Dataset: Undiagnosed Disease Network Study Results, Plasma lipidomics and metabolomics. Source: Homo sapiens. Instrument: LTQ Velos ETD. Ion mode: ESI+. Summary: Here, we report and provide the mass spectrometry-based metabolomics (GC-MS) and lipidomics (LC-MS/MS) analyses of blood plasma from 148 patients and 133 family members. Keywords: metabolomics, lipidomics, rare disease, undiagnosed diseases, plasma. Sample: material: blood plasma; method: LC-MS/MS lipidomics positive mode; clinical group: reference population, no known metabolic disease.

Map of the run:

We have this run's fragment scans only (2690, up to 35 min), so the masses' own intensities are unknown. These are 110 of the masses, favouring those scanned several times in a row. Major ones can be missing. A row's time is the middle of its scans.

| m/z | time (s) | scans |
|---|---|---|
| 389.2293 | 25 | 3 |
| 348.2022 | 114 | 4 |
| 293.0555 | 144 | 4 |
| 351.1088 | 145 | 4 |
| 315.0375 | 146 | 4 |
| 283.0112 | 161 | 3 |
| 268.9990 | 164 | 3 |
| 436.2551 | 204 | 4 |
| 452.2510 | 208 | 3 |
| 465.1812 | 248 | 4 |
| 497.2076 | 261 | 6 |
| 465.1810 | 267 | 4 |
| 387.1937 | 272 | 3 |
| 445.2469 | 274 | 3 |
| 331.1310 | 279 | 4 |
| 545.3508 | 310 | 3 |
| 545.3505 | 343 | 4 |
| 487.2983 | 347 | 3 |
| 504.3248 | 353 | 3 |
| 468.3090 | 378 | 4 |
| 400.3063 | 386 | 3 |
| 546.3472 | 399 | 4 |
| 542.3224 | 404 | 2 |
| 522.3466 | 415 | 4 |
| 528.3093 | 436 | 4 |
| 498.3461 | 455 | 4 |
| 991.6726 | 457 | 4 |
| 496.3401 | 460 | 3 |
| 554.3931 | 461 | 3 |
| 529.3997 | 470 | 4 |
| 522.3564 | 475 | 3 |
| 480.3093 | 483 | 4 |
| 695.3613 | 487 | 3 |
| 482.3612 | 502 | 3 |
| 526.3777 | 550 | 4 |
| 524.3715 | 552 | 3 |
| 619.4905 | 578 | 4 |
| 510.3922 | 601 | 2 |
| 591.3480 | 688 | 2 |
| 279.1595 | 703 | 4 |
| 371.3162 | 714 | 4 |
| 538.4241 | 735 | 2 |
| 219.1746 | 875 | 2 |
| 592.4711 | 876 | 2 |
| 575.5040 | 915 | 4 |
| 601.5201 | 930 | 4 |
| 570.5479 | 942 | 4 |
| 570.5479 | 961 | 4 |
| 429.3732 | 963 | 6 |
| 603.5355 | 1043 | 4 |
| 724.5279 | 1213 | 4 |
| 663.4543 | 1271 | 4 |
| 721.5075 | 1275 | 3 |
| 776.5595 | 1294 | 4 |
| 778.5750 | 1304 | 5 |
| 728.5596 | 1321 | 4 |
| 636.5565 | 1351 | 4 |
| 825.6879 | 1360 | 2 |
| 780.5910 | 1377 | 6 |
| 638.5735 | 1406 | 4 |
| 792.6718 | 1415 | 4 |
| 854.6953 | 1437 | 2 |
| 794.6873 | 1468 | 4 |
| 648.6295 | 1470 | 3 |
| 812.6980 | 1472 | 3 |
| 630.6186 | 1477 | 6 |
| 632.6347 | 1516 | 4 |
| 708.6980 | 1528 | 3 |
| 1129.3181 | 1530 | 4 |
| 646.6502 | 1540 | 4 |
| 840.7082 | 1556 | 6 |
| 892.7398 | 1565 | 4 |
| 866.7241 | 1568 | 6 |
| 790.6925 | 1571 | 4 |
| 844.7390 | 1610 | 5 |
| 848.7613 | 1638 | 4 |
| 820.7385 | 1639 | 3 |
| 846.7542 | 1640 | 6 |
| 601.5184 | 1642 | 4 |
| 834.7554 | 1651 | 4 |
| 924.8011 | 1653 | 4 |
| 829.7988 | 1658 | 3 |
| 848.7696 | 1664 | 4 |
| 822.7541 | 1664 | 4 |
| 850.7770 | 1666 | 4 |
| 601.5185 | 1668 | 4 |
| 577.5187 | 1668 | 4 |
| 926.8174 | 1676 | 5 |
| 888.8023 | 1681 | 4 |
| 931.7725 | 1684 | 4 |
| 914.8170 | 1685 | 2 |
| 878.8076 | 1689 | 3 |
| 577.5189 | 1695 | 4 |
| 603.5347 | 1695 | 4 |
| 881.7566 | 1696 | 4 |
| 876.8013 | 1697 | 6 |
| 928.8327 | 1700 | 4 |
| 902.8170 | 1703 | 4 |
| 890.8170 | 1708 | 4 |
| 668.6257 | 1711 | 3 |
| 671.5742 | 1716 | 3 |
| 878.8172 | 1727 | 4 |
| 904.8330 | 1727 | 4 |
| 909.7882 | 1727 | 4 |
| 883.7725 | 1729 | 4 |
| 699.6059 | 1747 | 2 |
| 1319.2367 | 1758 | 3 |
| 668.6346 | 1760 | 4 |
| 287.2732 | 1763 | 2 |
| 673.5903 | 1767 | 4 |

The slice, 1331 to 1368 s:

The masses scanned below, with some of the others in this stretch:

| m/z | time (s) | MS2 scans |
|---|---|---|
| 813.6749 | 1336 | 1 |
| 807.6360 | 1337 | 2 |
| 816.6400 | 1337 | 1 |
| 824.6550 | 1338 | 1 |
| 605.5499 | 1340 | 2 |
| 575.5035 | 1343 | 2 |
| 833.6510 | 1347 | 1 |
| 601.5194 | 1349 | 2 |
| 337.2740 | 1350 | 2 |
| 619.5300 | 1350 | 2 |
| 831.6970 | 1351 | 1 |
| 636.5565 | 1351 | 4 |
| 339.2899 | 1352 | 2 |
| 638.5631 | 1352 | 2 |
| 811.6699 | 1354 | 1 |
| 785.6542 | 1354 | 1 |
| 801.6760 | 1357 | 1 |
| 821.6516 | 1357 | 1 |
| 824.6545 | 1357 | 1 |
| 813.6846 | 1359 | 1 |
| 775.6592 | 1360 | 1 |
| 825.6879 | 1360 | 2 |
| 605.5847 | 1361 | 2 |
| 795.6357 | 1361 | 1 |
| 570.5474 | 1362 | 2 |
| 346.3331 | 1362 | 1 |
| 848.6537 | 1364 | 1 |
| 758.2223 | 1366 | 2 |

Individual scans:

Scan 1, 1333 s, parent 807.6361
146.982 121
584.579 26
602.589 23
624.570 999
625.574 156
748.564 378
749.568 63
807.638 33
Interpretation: A weak lead: SM 40:2;O2, C45H89N2O6P, [M+Na]+.
Peak formulas, by exact mass: 807.638 = C45H89N2NaO6P+ precursor | 748.564 = C42H80NNaO6P+ (C3H9N lost) | 146.982 = C2H5NaO4P+

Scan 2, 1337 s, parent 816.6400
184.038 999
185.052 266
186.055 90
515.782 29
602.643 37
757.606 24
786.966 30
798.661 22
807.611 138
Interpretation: Ion formula probably C46H89NO8P+. What was isolated is the M+2 isotope of that ion.

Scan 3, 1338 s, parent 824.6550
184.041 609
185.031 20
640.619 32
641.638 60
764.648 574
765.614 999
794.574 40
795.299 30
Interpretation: A weak lead: PC 40:2, C48H92NO8P, [M+H-H2O]+. This scan alone may not settle the call.
Peak formulas, by exact mass: 765.614 = C46H86O6P+ (C2H5NO lost) | 764.648 = C47H89O5P+•

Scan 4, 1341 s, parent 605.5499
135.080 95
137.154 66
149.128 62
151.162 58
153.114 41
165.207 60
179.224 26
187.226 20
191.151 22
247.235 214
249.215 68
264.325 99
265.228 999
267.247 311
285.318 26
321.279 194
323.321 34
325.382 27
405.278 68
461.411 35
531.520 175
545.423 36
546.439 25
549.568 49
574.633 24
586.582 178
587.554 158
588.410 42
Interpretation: Ion formula probably C39H73O4+.

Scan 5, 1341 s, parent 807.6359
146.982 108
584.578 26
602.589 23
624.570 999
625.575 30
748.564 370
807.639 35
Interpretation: A weak lead: SM 40:2;O2, C45H89N2O6P, [M+Na]+.
Peak formulas, by exact mass: 807.639 = C45H89N2NaO6P+ precursor | 748.564 = C42H80NNaO6P+ (C3H9N lost) | 146.982 = C2H5NaO4P+

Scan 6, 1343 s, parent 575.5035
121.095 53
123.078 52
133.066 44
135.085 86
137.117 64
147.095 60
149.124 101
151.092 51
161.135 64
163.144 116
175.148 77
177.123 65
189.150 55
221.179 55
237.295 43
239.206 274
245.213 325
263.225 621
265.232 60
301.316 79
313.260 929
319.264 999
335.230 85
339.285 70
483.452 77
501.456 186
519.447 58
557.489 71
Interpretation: Ion formula probably C37H67O4+.

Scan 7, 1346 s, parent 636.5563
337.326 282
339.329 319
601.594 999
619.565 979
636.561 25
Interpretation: Reads as inorganic or metal-containing ion.

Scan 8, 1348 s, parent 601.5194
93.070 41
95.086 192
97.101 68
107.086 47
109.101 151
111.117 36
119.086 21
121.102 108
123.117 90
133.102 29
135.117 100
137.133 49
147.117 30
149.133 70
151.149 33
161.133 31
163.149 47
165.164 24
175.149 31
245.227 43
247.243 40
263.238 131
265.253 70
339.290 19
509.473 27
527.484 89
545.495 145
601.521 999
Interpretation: Ion formula probably C39H69O4+.
Peak formulas, by exact mass: 601.521 = C39H69O4+ precursor | 545.495 = C36H65O3+ (C3H4O lost) | 527.484 = C36H63O2+ (C3H6O2 lost) | 509.473 = C36H61O+ (C3H8O3 lost) | 339.290 = C21H39O3+ | 265.253 = C18H33O+ | 263.238 = C18H31O+ | 247.243 = C18H31+ | 245.227 = C18H29+ | 175.149 = C13H19+ | 165.164 = C12H21+ | 163.149 = C12H19+ | 161.133 = C12H17+ | 151.149 = C11H19+ | 149.133 = C11H17+ | 147.117 = C11H15+ | 137.133 = C10H17+ | 135.117 = C10H15+ | 133.102 = C10H13+ | 123.117 = C9H15+ | 121.102 = C9H13+ | 119.086 = C9H11+ | 111.117 = C8H15+ | 109.101 = C8H13+ | 107.086 = C8H11+ | 97.101 = C7H13+ | 95.086 = C7H11+ | 93.070 = C7H9+

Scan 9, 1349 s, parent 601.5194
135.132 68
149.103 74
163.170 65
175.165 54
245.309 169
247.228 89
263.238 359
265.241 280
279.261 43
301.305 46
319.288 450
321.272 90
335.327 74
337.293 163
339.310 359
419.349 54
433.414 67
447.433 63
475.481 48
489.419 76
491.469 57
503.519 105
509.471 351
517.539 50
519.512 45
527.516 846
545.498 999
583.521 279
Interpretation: Ion formula probably C39H69O4+.

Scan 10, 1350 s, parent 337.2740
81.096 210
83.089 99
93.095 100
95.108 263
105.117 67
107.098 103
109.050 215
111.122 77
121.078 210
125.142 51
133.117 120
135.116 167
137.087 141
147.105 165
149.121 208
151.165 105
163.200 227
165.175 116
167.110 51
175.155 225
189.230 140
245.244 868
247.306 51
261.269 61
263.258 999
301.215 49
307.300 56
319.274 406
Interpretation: Ion formula probably C21H37O3+. This scan alone may not settle the call. Much of the strong signal is not assigned to this ion.

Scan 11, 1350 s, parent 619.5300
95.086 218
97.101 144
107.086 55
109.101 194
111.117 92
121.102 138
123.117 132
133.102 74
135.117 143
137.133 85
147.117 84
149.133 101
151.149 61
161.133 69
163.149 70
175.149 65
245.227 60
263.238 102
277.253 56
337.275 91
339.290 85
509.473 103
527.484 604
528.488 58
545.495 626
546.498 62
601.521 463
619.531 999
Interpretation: C39H71O5+; most likely C39H70O5 as [M+H]+. No structure assigned.
Peak formulas, by exact mass: 619.531 = C39H71O5+ precursor | 601.521 = C39H69O4+ (H2O lost) | 545.495 = C36H65O3+ (C3H6O2 lost) | 527.484 = C36H63O2+ (C3H8O3 lost) | 509.473 = C36H61O+ | 339.290 = C21H39O3+ | 337.275 = C21H37O3+ | 277.253 = C19H33O+ | 263.238 = C18H31O+ | 245.227 = C18H29+ | 175.149 = C13H19+ | 163.149 = C12H19+ | 161.133 = C12H17+ | 151.149 = C11H19+ | 149.133 = C11H17+ | 147.117 = C11H15+ | 137.133 = C10H17+ | 135.117 = C10H15+ | 133.102 = C10H13+ | 123.117 = C9H15+ | 121.102 = C9H13+ | 111.117 = C8H15+ | 109.101 = C8H13+ | 107.086 = C8H11+ | 97.101 = C7H13+ | 95.086 = C7H11+

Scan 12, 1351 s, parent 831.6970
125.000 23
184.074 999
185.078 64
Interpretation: C47H96N2O7P+; most likely C47H95N2O7P as [M+H]+. No structure assigned.
Peak formulas, by exact mass: 184.074 = C5H15NO4P+

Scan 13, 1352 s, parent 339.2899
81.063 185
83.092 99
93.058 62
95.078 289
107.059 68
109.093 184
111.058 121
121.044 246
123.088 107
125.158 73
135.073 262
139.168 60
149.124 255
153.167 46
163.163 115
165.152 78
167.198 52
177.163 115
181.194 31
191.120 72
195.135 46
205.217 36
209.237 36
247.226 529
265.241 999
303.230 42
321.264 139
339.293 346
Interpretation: Ion formula C21H39O3+; adduct and structure open. This scan alone may not settle the call. Much of the strong signal is not assigned to this ion.

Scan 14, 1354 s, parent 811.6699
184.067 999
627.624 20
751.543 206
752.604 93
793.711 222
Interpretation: Ion formula probably C47H92N2O6P+.

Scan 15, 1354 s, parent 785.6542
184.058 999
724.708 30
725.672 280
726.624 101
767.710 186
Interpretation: Ion formula probably C45H90N2O6P+. This scan alone may not settle the call. Much of the strong signal is not assigned to this ion.

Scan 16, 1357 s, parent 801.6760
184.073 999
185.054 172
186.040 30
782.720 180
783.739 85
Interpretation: Ion formula probably C46H92N2O6P+. What was isolated is the M+2 isotope of that ion.

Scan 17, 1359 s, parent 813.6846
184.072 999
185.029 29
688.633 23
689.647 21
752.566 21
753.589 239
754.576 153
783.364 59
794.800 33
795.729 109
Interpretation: Ion formula C47H94N2O6P+; adduct and structure open.

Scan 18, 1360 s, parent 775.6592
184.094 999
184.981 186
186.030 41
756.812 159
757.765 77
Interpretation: Ion formula probably C44H90N2O6P+. What was isolated is the M+2 isotope of that ion.

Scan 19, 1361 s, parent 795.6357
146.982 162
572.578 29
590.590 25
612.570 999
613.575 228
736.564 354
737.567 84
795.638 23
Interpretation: C44H89N2NaO6P+; most likely C44H89N2O6P as [M+Na]+. No structure assigned. Class: Sphingolipids.
Peak formulas, by exact mass: 795.638 = C44H89N2NaO6P+ precursor | 736.564 = C41H80NNaO6P+ (C3H9N lost) | 146.982 = C2H5NaO4P+

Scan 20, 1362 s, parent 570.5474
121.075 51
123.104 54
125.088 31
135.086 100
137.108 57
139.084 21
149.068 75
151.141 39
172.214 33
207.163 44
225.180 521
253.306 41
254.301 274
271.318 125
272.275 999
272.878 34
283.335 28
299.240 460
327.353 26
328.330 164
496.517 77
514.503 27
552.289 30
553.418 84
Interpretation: Ion formula probably C35H72NO4+. This scan alone may not settle the call.

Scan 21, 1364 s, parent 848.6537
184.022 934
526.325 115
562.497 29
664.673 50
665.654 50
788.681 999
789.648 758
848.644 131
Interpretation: Ion formula probably C50H91NO7P+. This scan alone may not settle the call.

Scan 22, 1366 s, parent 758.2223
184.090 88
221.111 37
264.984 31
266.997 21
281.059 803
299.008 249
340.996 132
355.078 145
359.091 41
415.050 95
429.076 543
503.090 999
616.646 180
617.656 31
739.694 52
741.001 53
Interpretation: Reads as siloxane background ion. This scan alone may not settle the call.

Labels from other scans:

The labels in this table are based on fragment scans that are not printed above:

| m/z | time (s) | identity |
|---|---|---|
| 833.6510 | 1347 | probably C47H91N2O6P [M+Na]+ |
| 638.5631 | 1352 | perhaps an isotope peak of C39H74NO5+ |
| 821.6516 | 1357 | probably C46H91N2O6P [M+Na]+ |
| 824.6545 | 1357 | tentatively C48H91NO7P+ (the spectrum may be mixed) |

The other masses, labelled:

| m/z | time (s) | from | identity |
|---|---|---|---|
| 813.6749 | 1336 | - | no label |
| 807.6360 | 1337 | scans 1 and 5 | tentatively SM 40:2;O2, C45H89N2O6P [M+Na]+ |
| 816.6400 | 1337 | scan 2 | perhaps an isotope peak of C46H89NO8P+ |
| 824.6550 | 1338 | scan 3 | tentatively PC 40:2, C48H92NO8P [M+H-H2O]+ |
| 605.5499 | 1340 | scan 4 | tentatively C39H73O4+ |
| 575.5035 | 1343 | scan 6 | tentatively C37H67O4+ |
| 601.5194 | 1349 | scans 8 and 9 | tentatively C39H69O4+ |
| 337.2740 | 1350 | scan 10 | tentatively C21H37O3+ (the spectrum may be mixed) |
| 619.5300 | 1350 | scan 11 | probably C39H70O5 [M+H]+ |
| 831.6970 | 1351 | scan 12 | probably C47H95N2O7P [M+H]+ |
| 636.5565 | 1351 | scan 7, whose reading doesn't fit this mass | no label |
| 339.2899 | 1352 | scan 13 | probably C21H39O3+ (the spectrum may be mixed) |
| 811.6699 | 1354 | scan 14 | tentatively C47H92N2O6P+ |
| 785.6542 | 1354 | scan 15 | tentatively C45H90N2O6P+ (the spectrum may be mixed) |
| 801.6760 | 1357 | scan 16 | perhaps an isotope peak of C46H92N2O6P+ |
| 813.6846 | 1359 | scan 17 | probably C47H94N2O6P+ |
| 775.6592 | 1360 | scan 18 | perhaps an isotope peak of C44H90N2O6P+ |
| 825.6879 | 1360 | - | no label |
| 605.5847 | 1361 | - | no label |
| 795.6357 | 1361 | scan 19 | probably C44H89N2O6P [M+Na]+ |
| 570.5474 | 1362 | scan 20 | tentatively C35H72NO4+ |
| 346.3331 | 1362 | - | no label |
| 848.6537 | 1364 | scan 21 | tentatively C50H91NO7P+ |
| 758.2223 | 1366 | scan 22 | probably a siloxane background ion |